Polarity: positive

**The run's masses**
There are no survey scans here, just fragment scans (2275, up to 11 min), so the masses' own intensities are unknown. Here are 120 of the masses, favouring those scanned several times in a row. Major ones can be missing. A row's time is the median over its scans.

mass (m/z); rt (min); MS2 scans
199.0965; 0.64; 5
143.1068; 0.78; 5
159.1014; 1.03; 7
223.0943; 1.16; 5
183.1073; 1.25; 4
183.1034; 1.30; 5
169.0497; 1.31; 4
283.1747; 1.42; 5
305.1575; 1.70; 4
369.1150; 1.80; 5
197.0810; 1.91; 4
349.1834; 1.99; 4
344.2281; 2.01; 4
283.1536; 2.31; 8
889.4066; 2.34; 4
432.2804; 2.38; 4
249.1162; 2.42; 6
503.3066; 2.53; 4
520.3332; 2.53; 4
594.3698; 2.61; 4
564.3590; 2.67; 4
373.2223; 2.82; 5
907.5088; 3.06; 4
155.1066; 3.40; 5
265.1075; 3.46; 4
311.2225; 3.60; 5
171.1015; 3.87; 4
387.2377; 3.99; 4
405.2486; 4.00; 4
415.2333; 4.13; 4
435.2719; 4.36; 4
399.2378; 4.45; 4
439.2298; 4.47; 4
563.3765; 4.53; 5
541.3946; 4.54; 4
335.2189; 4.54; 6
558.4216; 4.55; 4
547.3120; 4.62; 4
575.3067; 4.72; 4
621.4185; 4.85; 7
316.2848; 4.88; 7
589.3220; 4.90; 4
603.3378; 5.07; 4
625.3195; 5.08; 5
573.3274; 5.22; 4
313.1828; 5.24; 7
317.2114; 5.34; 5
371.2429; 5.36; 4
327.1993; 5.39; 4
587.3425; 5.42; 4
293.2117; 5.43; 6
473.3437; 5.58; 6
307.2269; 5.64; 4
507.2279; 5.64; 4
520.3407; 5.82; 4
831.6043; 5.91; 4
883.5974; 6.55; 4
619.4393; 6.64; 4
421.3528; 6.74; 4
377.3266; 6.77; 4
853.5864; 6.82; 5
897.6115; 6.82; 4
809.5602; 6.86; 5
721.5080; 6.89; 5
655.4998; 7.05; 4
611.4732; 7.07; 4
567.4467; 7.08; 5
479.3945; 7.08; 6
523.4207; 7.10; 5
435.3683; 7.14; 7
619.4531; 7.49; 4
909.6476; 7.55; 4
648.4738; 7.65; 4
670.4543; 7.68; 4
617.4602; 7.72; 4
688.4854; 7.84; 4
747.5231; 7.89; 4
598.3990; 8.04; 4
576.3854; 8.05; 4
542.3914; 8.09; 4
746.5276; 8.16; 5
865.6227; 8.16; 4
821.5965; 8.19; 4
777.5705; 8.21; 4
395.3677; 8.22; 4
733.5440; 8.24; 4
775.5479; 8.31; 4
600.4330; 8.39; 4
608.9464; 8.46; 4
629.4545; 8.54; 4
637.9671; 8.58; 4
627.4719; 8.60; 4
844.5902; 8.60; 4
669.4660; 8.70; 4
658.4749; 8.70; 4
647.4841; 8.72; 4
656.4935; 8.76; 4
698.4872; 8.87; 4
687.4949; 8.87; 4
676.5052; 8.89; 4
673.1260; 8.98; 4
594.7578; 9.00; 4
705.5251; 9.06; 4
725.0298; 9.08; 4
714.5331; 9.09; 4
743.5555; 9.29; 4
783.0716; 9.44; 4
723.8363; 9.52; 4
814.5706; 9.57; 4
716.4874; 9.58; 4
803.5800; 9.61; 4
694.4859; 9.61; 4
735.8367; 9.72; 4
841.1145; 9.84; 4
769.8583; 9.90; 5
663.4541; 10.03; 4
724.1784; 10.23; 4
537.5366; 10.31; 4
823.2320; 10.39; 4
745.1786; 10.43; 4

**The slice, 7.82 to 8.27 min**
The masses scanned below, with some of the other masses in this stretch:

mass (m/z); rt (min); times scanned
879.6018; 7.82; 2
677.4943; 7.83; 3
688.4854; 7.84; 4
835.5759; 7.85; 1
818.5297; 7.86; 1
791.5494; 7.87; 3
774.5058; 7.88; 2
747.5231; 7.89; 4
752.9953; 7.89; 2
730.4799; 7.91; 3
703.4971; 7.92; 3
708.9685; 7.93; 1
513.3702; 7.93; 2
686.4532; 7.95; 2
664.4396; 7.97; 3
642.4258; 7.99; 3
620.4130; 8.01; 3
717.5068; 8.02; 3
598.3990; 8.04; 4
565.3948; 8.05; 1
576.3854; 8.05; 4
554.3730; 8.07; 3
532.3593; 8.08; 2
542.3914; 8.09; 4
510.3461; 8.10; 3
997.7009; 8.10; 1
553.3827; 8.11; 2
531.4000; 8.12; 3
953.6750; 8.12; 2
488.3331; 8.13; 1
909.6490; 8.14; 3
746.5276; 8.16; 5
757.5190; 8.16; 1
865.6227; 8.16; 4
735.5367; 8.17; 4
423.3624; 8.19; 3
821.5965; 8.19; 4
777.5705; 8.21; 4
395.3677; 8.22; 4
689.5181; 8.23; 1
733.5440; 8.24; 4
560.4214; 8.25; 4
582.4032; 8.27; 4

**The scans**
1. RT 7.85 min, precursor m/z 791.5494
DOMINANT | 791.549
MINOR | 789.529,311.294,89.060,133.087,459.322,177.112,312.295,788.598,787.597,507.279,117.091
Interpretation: Best ion formula, uncertain: C40H80NaO13+.

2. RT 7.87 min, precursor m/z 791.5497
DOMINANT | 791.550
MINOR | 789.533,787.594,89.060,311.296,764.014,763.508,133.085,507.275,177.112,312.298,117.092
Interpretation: Best ion formula, uncertain: C40H80NaO13+. Another ion of the same compound would help confirm this.

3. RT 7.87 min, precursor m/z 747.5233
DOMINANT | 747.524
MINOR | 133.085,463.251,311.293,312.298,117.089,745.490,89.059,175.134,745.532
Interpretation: Best ion formula, uncertain: C38H76NaO12+. This scan alone may not settle the call.

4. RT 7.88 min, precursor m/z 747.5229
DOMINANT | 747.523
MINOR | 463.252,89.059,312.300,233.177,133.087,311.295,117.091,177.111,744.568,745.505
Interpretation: Best ion formula, uncertain: C38H76NaO12+. Estimated probability 0.54.
Peak formulas, by exact mass:
89.059 C4H9O2+
117.091 C6H13O2+
133.087 C6H13O3+
177.111 C8H17O4+
311.295 C20H39O2+
463.252 C20H40NaO10+
747.523 precursor
Ranked candidates for C38H76O12 [M+Na]+:
CCCCCCCCCCCCCCCCCC(=O)OCCOCCOCCOCCOCCOCCOCCOCCOCCOCCO (0.48)
not listed (0.52)

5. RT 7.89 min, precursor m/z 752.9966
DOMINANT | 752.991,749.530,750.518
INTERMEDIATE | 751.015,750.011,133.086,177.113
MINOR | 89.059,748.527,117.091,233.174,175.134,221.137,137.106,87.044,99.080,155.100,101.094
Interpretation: Low-mass fragments fit 133.086 C6H13O3+, 117.091 C6H13O2+. Commonly read as 133.086 (polyethylene glycol unit), though other structures fit.

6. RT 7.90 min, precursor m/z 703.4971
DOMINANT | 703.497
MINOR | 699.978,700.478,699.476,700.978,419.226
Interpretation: Best ion formula, uncertain: C36H72NaO11+. This scan alone may not settle the call.

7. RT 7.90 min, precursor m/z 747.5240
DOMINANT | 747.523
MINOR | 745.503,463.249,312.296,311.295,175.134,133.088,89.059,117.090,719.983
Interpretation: Best ion formula, uncertain: C38H76NaO12+. This scan alone may not settle the call.

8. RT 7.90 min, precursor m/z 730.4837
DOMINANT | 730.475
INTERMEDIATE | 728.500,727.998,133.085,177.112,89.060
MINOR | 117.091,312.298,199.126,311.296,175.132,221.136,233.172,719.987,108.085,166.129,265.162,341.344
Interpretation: Low-mass fragments fit 117.091 C6H13O2+, 89.060 C4H9O2+. Commonly read as 89.060 (polyethylene glycol unit), though other structures fit.

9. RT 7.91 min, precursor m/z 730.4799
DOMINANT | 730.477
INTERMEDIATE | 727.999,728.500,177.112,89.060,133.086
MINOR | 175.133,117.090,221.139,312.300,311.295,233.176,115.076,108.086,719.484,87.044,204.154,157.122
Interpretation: Low-mass fragments fit 157.122 C9H17O2+, 133.086 C6H13O3+, 115.076 C6H11O2+, 89.060 C4H9O2+, 87.044 C4H7O2+. Commonly read as 133.086 (polyethylene glycol unit), 89.060 (polyethylene glycol unit), though other structures fit.

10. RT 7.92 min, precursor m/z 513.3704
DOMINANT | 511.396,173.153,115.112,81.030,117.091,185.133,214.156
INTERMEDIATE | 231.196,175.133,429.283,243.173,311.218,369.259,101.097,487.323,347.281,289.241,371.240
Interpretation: Low-mass fragments fit 117.091 C6H13O2+, 115.112 C7H15O+, 101.097 C6H13O+.

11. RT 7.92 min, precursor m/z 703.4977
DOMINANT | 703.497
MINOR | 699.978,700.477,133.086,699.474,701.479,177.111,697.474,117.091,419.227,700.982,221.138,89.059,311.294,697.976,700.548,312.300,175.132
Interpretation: Best ion formula, uncertain: C36H72NaO11+. This scan alone may not settle the call.

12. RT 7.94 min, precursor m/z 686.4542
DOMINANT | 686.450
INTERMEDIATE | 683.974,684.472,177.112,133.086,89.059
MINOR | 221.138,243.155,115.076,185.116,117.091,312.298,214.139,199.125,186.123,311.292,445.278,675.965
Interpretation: Low-mass fragments fit 133.086 C6H13O3+, 117.091 C6H13O2+, 115.076 C6H11O2+, 89.059 C4H9O2+. Commonly read as 133.086 (polyethylene glycol unit), 89.059 (polyethylene glycol unit), though other structures fit.

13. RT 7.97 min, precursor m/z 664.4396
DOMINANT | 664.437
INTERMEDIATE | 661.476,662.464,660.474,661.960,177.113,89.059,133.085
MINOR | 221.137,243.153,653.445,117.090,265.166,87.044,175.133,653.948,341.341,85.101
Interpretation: Low-mass fragments fit 89.059 C4H9O2+, 87.044 C4H7O2+, 85.101 C6H13+. Commonly read as 89.059 (polyethylene glycol unit), though other structures fit.

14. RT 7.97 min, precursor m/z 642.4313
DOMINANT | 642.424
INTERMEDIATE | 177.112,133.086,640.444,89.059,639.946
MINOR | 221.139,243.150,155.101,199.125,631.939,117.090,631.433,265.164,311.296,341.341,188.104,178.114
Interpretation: Low-mass fragments fit 133.086 C6H13O3+, 89.059 C4H9O2+. Commonly read as 133.086 (polyethylene glycol unit), 89.059 (polyethylene glycol unit), though other structures fit.

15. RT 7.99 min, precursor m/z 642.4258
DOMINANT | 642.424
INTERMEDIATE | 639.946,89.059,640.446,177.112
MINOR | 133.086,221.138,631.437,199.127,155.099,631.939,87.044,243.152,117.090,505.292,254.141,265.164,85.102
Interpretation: Low-mass fragments fit 89.059 C4H9O2+, 87.044 C4H7O2+, 85.102 C6H13+. Commonly read as 89.059 (polyethylene glycol unit), though other structures fit.

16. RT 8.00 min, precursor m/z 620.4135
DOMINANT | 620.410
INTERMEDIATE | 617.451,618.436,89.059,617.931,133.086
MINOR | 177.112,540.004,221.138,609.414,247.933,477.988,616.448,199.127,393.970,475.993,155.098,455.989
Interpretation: Low-mass fragments fit 133.086 C6H13O3+, 89.059 C4H9O2+. Commonly read as 133.086 (polyethylene glycol unit), 89.059 (polyethylene glycol unit), though other structures fit.

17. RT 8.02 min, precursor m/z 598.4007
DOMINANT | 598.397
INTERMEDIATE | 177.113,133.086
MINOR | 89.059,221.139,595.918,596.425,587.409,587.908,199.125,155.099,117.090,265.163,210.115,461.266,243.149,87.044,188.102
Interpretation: Low-mass fragments fit 133.086 C6H13O3+, 89.059 C4H9O2+, 87.044 C4H7O2+. Commonly read as 133.086 (polyethylene glycol unit), 89.059 (polyethylene glycol unit), though other structures fit.

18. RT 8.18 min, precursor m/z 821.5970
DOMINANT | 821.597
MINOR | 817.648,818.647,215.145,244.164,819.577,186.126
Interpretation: Best ion formula, uncertain: C42H86NaO13+. Another ion of the same compound would help confirm this.

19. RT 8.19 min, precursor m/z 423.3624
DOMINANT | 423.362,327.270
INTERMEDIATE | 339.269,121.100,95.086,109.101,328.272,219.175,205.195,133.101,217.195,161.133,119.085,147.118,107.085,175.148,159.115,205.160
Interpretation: C30H47O+; most likely C30H46O as [M+H]+. No structure assigned. Estimated probability 0.84.
Peak formulas, by exact mass:
95.086 C7H11+
107.085 C8H11+
109.101 C8H13+
119.085 C9H11+
133.101 C10H13+
147.118 C11H15+
161.133 C12H17+
175.148 C13H19+
205.195 C15H25+
217.195 C16H25+
219.175 C15H23O+
327.270 C23H35O+ (C7H12 lost)
339.269 C24H35O+ (C6H12 lost)
423.362 precursor

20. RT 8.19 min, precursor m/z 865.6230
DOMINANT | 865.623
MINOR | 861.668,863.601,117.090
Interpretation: Best ion formula, uncertain: C44H90NaO14+. Another ion of the same compound would help confirm this.

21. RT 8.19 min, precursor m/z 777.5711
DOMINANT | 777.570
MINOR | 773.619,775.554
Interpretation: Best ion formula, uncertain: C40H82NaO12+. Another ion of the same compound would help confirm this.

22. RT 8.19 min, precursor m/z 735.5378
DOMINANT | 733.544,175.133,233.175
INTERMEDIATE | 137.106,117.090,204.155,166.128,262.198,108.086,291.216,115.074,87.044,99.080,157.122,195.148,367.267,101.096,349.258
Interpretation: Low-mass fragments fit 157.122 C9H17O2+, 87.044 C4H7O2+.

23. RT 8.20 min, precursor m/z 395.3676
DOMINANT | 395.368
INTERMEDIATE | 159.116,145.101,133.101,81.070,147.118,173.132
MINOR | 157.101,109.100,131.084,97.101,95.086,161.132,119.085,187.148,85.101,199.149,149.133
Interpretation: Best ion formula, uncertain: C29H47+. Estimated probability 0.88.
Peak formulas, by exact mass:
81.070 C6H9+
85.101 C6H13+
95.086 C7H11+
97.101 C7H13+
109.100 C8H13+
119.085 C9H11+
133.101 C10H13+
145.101 C11H13+
149.133 C11H17+
157.101 C12H13+
159.116 C12H15+
161.132 C12H17+
173.132 C13H17+
187.148 C14H19+
199.149 C15H19+
395.368 precursor
Ranked candidates:
Ikshusterol, CCC(CCC(C)C1CCC2C3C(O)C=C4CC(O)CCC4(C)C3CCC12C)C(C)C as [M+H-2H2O]+ (0.19)
Stigmast-4-ene-3,6-diol, CCC(CCC(C)C1CCC2C3CC(O)C4=CC(O)CCC4(C)C3CCC12C)C(C)C as [M+H-2H2O]+ (0.04)
CCC(CCC(C)C1CCC2C3C=CC4=CC=CCC4(C)C3CCC12C)C(C)C as [M+H]+ (0.04)
not listed (0.73)

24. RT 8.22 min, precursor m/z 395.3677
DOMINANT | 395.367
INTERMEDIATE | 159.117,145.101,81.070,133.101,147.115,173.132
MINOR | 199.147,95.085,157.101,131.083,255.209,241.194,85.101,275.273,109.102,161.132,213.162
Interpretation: Best ion formula, uncertain: C29H47+. Estimated probability 0.88.
Peak formulas, by exact mass:
81.070 C6H9+
85.101 C6H13+
95.085 C7H11+
109.102 C8H13+
133.101 C10H13+
145.101 C11H13+
157.101 C12H13+
159.117 C12H15+
161.132 C12H17+
173.132 C13H17+
275.273 C20H35+
395.367 precursor
Ranked candidates:
Ikshusterol, CCC(CCC(C)C1CCC2C3C(O)C=C4CC(O)CCC4(C)C3CCC12C)C(C)C as [M+H-2H2O]+ (0.19)
Stigmast-4-ene-3,6-diol, CCC(CCC(C)C1CCC2C3CC(O)C4=CC(O)CCC4(C)C3CCC12C)C(C)C as [M+H-2H2O]+ (0.04)
CCC(CCC(C)C1CCC2C3C=CC4=CC=CCC4(C)C3CCC12C)C(C)C as [M+H]+ (0.04)
not listed (0.73)

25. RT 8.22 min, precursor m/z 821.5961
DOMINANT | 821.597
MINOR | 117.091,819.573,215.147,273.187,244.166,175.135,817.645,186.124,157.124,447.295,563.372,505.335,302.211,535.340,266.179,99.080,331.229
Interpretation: Best ion formula, uncertain: C42H86NaO13+. Another ion of the same compound would help confirm this.

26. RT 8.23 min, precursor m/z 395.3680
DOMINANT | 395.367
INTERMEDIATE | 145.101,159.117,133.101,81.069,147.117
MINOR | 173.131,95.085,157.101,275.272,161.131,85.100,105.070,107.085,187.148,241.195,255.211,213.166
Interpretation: Best ion formula, uncertain: C29H47+. Estimated probability 0.88.
Peak formulas, by exact mass:
81.069 C6H9+
85.100 C6H13+
95.085 C7H11+
105.070 C8H9+
107.085 C8H11+
133.101 C10H13+
145.101 C11H13+
147.117 C11H15+
157.101 C12H13+
159.117 C12H15+
187.148 C14H19+
241.195 C18H25+
255.211 C19H27+
275.272 C20H35+
395.367 precursor
Ranked candidates:
Ikshusterol, CCC(CCC(C)C1CCC2C3C(O)C=C4CC(O)CCC4(C)C3CCC12C)C(C)C as [M+H-2H2O]+ (0.19)
Stigmast-4-ene-3,6-diol, CCC(CCC(C)C1CCC2C3CC(O)C4=CC(O)CCC4(C)C3CCC12C)C(C)C as [M+H-2H2O]+ (0.04)
CCC(CCC(C)C1CCC2C3C=CC4=CC=CCC4(C)C3CCC12C)C(C)C as [M+H]+ (0.04)
not listed (0.73)

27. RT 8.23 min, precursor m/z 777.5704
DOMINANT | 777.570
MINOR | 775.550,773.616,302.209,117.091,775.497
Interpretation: Best ion formula, uncertain: C40H82NaO12+. Another ion of the same compound would help confirm this.

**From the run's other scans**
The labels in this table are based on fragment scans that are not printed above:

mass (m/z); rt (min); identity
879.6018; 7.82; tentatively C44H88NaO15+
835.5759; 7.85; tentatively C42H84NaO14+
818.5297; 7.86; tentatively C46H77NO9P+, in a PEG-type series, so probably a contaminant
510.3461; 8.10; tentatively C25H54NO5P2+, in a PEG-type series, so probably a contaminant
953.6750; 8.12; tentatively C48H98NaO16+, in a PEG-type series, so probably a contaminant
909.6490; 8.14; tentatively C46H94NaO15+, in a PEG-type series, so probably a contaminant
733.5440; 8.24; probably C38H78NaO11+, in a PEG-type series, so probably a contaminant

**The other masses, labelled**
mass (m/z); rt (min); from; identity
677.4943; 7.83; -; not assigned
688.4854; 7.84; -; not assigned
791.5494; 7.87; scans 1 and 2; tentatively C40H80NaO13+
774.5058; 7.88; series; probably an ethoxylated polymer, in a series 44.026 Da apart in neutral mass
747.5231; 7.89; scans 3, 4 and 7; tentatively C38H76NaO12+
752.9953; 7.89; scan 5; not assigned
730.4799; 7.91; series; probably an ethoxylated polymer, in a series 44.026 Da apart in neutral mass
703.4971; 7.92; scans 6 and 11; tentatively C36H72NaO11+
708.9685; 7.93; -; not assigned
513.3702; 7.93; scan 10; not assigned
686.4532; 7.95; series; probably an ethoxylated polymer, in a series 44.026 Da apart in neutral mass
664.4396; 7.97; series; probably an ethoxylated polymer, in a series 44.026 Da apart in neutral mass
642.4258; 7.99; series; probably an ethoxylated polymer, in a series 44.026 Da apart in neutral mass
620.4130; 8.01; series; probably an ethoxylated polymer, in a series 44.026 Da apart in neutral mass
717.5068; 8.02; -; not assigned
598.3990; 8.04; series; probably an ethoxylated polymer, in a series 44.026 Da apart in neutral mass
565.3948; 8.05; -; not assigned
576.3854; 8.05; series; probably an ethoxylated polymer, in a series 44.026 Da apart in neutral mass
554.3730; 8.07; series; probably an ethoxylated polymer, in a series 44.026 Da apart in neutral mass
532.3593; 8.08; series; probably an ethoxylated polymer, in a series 44.026 Da apart in neutral mass
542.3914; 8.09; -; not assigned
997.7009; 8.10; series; probably an ethoxylated polymer, in a series 44.026 Da apart in neutral mass
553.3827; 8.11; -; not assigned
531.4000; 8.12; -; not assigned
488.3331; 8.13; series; probably an ethoxylated polymer, in a series 44.026 Da apart in neutral mass
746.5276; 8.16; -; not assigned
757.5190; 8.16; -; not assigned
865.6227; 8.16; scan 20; tentatively C44H90NaO14+, in a PEG-type series, so probably a contaminant
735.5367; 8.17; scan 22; not assigned
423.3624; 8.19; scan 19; probably C30H46O [M+H]+
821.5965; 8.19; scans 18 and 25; tentatively C42H86NaO13+, in a PEG-type series, so probably a contaminant
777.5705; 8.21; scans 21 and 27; tentatively C40H82NaO12+, in a PEG-type series, so probably a contaminant
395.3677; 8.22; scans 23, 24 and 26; tentatively C29H47+
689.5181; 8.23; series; probably an ethoxylated polymer, in a series 44.026 Da apart in neutral mass
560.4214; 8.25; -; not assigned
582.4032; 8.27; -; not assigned